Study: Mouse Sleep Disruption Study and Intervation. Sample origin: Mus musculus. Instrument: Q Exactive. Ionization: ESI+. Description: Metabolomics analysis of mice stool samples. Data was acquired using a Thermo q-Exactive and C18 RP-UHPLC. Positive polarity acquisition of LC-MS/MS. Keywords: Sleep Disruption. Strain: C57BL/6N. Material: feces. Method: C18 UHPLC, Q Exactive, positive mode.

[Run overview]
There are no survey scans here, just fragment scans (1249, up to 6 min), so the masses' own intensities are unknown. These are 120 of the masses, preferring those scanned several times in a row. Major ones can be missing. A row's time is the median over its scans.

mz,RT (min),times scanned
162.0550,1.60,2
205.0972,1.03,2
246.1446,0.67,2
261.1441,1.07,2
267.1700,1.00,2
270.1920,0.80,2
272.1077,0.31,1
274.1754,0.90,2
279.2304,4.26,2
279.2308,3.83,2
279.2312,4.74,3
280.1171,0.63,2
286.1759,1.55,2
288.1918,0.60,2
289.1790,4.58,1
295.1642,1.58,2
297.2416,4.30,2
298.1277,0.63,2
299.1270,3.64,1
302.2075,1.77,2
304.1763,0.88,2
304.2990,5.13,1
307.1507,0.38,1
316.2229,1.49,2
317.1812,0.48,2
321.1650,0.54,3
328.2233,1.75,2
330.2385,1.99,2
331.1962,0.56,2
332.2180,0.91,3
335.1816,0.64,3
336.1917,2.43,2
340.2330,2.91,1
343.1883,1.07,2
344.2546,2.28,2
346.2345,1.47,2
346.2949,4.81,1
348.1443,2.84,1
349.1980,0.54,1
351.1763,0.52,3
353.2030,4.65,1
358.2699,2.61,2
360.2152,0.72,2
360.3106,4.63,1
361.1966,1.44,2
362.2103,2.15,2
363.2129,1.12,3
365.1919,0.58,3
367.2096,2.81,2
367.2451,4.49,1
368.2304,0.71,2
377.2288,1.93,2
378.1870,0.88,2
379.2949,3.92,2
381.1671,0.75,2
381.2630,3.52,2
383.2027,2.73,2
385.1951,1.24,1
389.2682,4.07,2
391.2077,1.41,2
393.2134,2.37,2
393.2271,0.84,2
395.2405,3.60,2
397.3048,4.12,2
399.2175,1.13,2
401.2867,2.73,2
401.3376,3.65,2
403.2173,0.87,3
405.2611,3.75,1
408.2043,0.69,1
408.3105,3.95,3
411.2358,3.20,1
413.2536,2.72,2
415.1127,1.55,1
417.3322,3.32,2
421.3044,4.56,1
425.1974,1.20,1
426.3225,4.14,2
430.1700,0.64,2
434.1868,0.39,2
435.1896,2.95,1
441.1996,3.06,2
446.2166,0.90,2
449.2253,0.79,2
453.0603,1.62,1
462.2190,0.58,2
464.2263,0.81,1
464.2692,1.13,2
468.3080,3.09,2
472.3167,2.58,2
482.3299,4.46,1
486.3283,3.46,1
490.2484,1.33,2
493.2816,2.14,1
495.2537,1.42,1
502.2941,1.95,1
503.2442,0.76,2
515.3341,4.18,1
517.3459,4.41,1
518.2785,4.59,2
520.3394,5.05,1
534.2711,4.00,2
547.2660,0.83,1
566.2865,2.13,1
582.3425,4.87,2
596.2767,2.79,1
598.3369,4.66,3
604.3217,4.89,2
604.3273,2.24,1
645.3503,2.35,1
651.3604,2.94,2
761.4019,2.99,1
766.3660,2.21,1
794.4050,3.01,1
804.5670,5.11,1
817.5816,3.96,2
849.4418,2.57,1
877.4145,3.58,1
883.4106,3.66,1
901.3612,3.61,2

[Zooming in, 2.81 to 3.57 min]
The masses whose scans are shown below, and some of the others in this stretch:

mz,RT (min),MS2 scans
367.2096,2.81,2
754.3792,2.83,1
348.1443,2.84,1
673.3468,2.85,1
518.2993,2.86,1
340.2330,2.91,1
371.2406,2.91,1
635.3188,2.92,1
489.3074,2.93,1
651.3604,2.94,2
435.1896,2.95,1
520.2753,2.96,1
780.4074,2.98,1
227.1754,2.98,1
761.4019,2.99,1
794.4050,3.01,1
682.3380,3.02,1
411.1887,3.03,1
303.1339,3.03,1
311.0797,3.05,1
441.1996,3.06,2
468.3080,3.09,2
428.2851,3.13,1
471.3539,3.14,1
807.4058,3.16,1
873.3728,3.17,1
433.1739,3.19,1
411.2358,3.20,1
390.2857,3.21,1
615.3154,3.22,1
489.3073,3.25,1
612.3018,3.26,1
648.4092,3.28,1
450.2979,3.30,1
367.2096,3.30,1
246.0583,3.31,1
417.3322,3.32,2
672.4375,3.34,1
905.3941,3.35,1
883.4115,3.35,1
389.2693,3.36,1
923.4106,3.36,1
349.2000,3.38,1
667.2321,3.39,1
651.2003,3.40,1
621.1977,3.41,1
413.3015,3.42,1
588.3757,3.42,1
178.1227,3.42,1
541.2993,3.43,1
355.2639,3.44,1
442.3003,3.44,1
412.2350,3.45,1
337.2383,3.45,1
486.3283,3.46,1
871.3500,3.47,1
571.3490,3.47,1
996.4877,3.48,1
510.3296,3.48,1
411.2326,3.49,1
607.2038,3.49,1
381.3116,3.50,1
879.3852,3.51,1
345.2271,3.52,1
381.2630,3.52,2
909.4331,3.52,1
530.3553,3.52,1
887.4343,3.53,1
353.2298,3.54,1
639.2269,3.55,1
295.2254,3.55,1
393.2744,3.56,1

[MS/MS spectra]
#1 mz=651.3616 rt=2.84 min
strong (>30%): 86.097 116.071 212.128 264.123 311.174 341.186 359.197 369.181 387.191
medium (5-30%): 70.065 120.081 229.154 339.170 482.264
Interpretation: Best ion formula, uncertain: C32H51N4O10+. Estimated probability 0.64.
Annotated peaks:
- 70.065: C4H8N+
- 86.097: C5H12N+
- 116.071: C5H10NO2+
- 212.128: C11H18NO3+
- 229.154: C11H21N2O3+
- 264.123: C14H18NO4+
- 311.174: C19H23N2O2+
- 339.170: C20H23N2O3+
- 341.186: C20H25N2O3+
- 359.197: C20H27N2O4+
- 369.181: C21H25N2O4+
- 387.191: C21H27N2O5+

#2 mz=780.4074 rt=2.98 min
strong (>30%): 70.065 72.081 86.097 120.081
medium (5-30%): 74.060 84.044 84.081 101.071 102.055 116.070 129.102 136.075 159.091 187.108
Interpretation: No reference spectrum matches. Formula: undetermined. Small ions: 159.091 C10H11N2+, 116.070 C5H10NO2+, 102.055 C4H8NO2+, 101.071 C4H9N2O+, 86.097 C5H12N+, 84.081 C5H10N+, 84.044 C4H6NO+, 74.060 C3H8NO+, 72.081 C4H10N+, 70.065 C4H8N+.

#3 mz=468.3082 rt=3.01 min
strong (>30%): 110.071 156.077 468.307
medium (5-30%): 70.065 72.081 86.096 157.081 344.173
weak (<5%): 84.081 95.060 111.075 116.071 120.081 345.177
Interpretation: C24H42N3O6+; most likely C24H41N3O6 as [M+H]+. No structure assigned. Estimated probability 0.81. Class: Carboxylic acids and derivatives. This scan alone may not settle the call.
Annotated peaks:
- 70.065: C4H8N+
- 72.081: C4H10N+
- 86.096: C5H12N+
- 110.071: C5H8N3+
- 116.071: C5H10NO2+
- 156.077: C6H10N3O2+
- 468.307: C24H42N3O6+ precursor

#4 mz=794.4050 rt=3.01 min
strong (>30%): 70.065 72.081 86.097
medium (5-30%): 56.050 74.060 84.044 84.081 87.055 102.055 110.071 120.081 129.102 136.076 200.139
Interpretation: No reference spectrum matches. Formula: undetermined. Small ions: 102.055 C4H8NO2+, 87.055 C3H7N2O+, 86.097 C5H12N+, 84.081 C5H10N+, 84.044 C4H6NO+, 74.060 C3H8NO+, 72.081 C4H10N+, 70.065 C4H8N+, 56.050 C3H6N+.

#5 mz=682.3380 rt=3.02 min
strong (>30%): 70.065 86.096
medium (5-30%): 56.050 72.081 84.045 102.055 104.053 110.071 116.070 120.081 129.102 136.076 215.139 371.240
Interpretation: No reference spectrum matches. Formula: undetermined. Small ions: 116.070 C5H10NO2+, 102.055 C4H8NO2+, 86.096 C5H12N+, 84.045 C4H6NO+, 72.081 C4H10N+, 70.065 C4H8N+, 56.050 C3H6N+.

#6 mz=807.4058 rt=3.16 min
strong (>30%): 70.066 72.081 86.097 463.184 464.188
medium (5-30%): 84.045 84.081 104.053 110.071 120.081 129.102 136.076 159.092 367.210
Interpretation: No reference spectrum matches. Formula: undetermined. Small ions: 159.092 C10H11N2+, 86.097 C5H12N+, 84.081 C5H10N+, 84.045 C4H6NO+, 72.081 C4H10N+, 70.066 C4H8N+.

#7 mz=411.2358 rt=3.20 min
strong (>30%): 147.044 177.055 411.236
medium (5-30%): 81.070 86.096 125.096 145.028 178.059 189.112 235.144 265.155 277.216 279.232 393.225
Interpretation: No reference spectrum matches. Formula: undetermined. Small ions: 86.096 C5H12N+, 81.070 C6H9+.

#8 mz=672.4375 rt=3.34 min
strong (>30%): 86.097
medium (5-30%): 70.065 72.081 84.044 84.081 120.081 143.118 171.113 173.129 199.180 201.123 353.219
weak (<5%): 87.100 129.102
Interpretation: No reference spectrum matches. Formula: undetermined. Small ions: 86.097 C5H12N+, 84.081 C5H10N+, 84.044 C4H6NO+, 72.081 C4H10N+, 70.065 C4H8N+.

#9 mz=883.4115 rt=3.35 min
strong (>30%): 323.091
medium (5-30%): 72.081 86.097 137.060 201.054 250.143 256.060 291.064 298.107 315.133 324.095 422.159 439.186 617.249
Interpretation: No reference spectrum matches. Formula: undetermined. Small ions: 86.097 C5H12N+, 72.081 C4H10N+.

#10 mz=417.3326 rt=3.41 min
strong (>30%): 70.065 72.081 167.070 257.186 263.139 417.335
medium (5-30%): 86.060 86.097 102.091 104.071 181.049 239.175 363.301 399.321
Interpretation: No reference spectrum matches. Formula: undetermined. Losses from the precursor: H2O to 399.321, 3 H2O to 363.301. Small ions: 104.071 C4H10NO2+, 86.097 C5H12N+, 86.060 C4H8NO+, 72.081 C4H10N+, 70.065 C4H8N+.

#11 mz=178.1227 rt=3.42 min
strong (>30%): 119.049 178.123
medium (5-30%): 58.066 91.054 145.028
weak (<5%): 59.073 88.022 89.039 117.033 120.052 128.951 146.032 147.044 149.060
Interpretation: C11H16NO+; most likely C11H16NO as [M]+. No structure assigned. This scan alone may not settle the call. Estimated probability 0.77.
Ranked candidates for C11H16NO [M]+:
- (3-formylphenyl)methyl-trimethylazanium, C[N+](C)(C)Cc1cccc(C=O)c1: 23%
- trimethyl(phenacyl)azanium, C[N+](C)(C)CC(=O)c1ccccc1: 13%
- (2-formylphenyl)methyl-trimethylazanium, C[N+](C)(C)Cc1ccccc1C=O: 8%
- (4-formylphenyl)methyl-trimethylazanium, C[N+](C)(C)Cc1ccc(C=O)cc1: 3%
- none of these: 53%
Annotated peaks:
- 58.066: C3H8N+
- 91.054: C7H7+ loss of C4H9NO
- 119.049: C8H7O+ loss of C3H9N
- 178.123: C11H16NO+ precursor

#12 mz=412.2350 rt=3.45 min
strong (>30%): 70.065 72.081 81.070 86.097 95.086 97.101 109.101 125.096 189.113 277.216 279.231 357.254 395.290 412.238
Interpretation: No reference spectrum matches. Ranked ion formulas (unconfirmed): C21H34NO7+ 0.17. Small ions: 109.101 C8H13+, 97.101 C7H13+, 95.086 C7H11+, 86.097 C5H12N+, 81.070 C6H9+, 72.081 C4H10N+, 70.065 C4H8N+.

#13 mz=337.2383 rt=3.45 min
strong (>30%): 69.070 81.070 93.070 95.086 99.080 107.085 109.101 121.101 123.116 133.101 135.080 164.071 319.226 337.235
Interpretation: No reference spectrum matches. Formula: undetermined. Small ions: 133.101 C10H13+, 123.116 C9H15+, 121.101 C9H13+, 109.101 C8H13+, 107.085 C8H11+, 95.086 C7H11+, 93.070 C7H9+, 81.070 C6H9+, 69.070 C5H9+.

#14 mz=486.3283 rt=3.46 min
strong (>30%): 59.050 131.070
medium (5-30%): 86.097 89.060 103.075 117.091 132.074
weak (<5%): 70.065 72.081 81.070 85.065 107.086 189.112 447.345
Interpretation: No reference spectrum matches. Ranked ion formulas (unconfirmed): C22H48NO10+ 0.09. Small ions: 117.091 C6H13O2+, 89.060 C4H9O2+, 86.097 C5H12N+, 59.050 C3H7O+.

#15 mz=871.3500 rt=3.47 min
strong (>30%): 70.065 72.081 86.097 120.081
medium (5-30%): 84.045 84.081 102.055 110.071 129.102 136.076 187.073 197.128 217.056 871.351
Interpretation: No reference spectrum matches. Formula: undetermined. Small ions: 136.076 C8H10NO+, 102.055 C4H8NO2+, 86.097 C5H12N+, 84.081 C5H10N+, 84.045 C4H6NO+, 72.081 C4H10N+, 70.065 C4H8N+.

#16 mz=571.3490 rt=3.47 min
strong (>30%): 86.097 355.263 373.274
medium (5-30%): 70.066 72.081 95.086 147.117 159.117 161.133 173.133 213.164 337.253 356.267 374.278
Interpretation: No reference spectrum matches. Formula: undetermined. Small ions: 173.133 C13H17+, 161.133 C12H17+, 159.117 C12H15+, 147.117 C11H15+, 95.086 C7H11+, 86.097 C5H12N+, 72.081 C4H10N+, 70.066 C4H8N+.

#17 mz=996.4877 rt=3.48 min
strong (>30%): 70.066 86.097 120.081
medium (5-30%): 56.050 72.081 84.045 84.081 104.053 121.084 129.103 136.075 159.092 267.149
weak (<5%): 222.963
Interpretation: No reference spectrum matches. Formula: undetermined. Small ions: 159.092 C10H11N2+, 86.097 C5H12N+, 84.081 C5H10N+, 84.045 C4H6NO+, 72.081 C4H10N+, 70.066 C4H8N+, 56.050 C3H6N+.

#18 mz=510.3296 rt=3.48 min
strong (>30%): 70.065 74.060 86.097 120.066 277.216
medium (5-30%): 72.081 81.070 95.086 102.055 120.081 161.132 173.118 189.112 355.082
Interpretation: Best ion formula, uncertain: C24H48NO10+. This scan alone may not settle the call. Estimated probability 0.68.
Annotated peaks:
- 81.070: C6H9+
- 95.086: C7H11+
- 161.132: C12H17+
- 173.118: C9H17O3+
- 189.112: C9H17O4+
- 277.216: C18H29O2+

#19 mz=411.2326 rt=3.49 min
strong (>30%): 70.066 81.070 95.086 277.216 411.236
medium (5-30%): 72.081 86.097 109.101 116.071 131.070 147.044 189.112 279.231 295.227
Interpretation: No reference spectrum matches. Formula: undetermined. Small ions: 116.071 C5H10NO2+, 109.101 C8H13+, 95.086 C7H11+, 86.097 C5H12N+, 81.070 C6H9+, 72.081 C4H10N+, 70.066 C4H8N+.

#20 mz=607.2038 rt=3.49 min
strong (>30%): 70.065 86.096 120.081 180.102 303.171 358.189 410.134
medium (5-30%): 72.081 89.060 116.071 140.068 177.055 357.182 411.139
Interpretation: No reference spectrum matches. Formula: undetermined. Small ions: 116.071 C5H10NO2+, 89.060 C4H9O2+, 86.096 C5H12N+, 72.081 C4H10N+, 70.065 C4H8N+.

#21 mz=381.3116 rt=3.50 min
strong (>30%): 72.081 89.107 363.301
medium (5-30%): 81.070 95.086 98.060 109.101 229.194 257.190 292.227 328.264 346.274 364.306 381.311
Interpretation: C22H41N2O3+; most likely C22H40N2O3 as [M+H]+. No structure assigned. Estimated probability 0.82.
Ranked candidates for C22H40N2O3 [M+H]+:
- CCCCCC(O)C=CC1CCC(=O)C1CCCCC(=O)NCCCCN (in silico): 11%
- none of these: 89%
Annotated peaks:
- 72.081: C4H10N+
- 81.070: C6H9+
- 89.107: C4H13N2+
- 95.086: C7H11+
- 98.060: C5H8NO+
- 109.101: C8H13+
- 292.227: C18H30NO2+ loss of C4H11NO
- 328.264: C22H34NO+ loss of 2 H2O + NH3
- 346.274: C22H36NO2+ loss of H2O + NH3
- 363.301: C22H39N2O2+ loss of H2O
- 381.311: C22H41N2O3+ precursor

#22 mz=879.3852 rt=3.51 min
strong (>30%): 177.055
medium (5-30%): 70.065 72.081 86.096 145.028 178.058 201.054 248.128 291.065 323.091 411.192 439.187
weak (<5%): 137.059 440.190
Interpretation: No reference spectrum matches. Formula: undetermined. Small ions: 86.096 C5H12N+, 72.081 C4H10N+, 70.065 C4H8N+.

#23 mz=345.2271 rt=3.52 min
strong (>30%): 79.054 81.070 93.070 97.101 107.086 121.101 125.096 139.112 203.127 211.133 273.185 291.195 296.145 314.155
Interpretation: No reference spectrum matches. Formula: undetermined. Losses from the precursor: 3 H2O to 291.195. Small ions: 121.101 C9H13+, 107.086 C8H11+, 97.101 C7H13+, 93.070 C7H9+, 81.070 C6H9+, 79.054 C6H7+.

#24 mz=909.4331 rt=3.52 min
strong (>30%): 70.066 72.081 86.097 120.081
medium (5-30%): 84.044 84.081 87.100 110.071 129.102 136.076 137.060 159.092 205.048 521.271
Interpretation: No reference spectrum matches. Formula: undetermined. Small ions: 86.097 C5H12N+, 84.081 C5H10N+, 84.044 C4H6NO+, 72.081 C4H10N+, 70.066 C4H8N+.

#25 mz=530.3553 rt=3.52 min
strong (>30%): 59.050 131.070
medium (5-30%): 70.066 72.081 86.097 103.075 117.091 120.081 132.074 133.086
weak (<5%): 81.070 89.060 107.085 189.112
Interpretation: Best ion formula, uncertain: C24H52NO11+. Estimated probability 0.61.
Annotated peaks:
- 59.050: C3H7O+
- 89.060: C4H9O2+
- 103.075: C5H11O2+
- 117.091: C6H13O2+
- 131.070: C6H11O3+
- 133.086: C6H13O3+
- 189.112: C9H17O4+

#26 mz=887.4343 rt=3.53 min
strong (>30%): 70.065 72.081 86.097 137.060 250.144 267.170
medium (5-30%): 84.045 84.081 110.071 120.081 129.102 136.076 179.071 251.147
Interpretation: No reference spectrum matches. Formula: undetermined. Small ions: 136.076 C8H10NO+, 86.097 C5H12N+, 84.081 C5H10N+, 84.045 C4H6NO+, 72.081 C4H10N+, 70.065 C4H8N+.

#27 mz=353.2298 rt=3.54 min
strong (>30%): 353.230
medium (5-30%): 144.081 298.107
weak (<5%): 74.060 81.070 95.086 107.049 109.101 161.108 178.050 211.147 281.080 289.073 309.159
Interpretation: Best ion formula, uncertain: C18H34NaO5+.

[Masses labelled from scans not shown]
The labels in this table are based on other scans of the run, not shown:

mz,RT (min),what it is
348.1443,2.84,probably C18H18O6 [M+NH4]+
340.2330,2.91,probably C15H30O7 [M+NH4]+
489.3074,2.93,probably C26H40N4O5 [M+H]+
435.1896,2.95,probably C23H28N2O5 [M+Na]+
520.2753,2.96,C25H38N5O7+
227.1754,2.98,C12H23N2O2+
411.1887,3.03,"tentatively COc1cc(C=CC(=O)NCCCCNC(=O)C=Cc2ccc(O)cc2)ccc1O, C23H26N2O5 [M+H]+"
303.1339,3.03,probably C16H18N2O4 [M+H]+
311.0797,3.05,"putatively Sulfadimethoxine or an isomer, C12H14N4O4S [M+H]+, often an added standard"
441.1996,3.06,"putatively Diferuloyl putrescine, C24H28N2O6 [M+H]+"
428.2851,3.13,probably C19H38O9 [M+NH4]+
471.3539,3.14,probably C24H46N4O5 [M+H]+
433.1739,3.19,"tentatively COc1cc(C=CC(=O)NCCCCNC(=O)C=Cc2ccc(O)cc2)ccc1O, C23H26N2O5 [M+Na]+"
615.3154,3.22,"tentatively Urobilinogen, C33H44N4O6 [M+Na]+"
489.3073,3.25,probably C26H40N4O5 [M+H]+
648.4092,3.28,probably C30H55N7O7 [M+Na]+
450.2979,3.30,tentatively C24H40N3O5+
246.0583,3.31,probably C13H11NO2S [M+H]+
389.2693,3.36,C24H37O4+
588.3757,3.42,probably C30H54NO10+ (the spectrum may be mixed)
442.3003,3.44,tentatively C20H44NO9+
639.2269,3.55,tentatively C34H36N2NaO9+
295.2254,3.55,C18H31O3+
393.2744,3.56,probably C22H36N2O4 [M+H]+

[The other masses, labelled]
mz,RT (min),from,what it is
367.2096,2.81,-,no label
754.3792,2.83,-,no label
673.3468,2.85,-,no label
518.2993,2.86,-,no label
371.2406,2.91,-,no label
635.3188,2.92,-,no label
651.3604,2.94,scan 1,tentatively C32H51N4O10+
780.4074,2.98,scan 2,no label
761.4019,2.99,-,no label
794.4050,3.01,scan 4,no label
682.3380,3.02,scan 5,no label
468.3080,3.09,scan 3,probably C24H41N3O6 [M+H]+
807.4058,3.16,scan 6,no label
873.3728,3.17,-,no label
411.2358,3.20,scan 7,no label
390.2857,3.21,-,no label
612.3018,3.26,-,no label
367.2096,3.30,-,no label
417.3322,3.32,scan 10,no label
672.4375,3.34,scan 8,no label
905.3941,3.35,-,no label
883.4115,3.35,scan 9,no label
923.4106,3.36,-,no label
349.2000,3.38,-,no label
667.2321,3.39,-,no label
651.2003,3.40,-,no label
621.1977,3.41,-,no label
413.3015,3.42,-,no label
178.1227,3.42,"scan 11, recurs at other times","probably C11H16NO [M]+ (perhaps background, or a peak's tail)"
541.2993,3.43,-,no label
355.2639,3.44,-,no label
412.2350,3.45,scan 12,no label
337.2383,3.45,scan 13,no label
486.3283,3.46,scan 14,no label
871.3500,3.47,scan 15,no label
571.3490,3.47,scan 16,no label
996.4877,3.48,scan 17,no label
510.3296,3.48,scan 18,tentatively C24H48NO10+
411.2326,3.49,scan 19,no label
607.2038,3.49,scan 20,no label
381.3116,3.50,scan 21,probably C22H40N2O3 [M+H]+
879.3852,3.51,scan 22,no label
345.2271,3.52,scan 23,no label
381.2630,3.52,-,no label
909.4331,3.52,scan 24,no label
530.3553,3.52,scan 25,tentatively C24H52NO11+
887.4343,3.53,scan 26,no label
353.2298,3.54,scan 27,tentatively C18H34NaO5+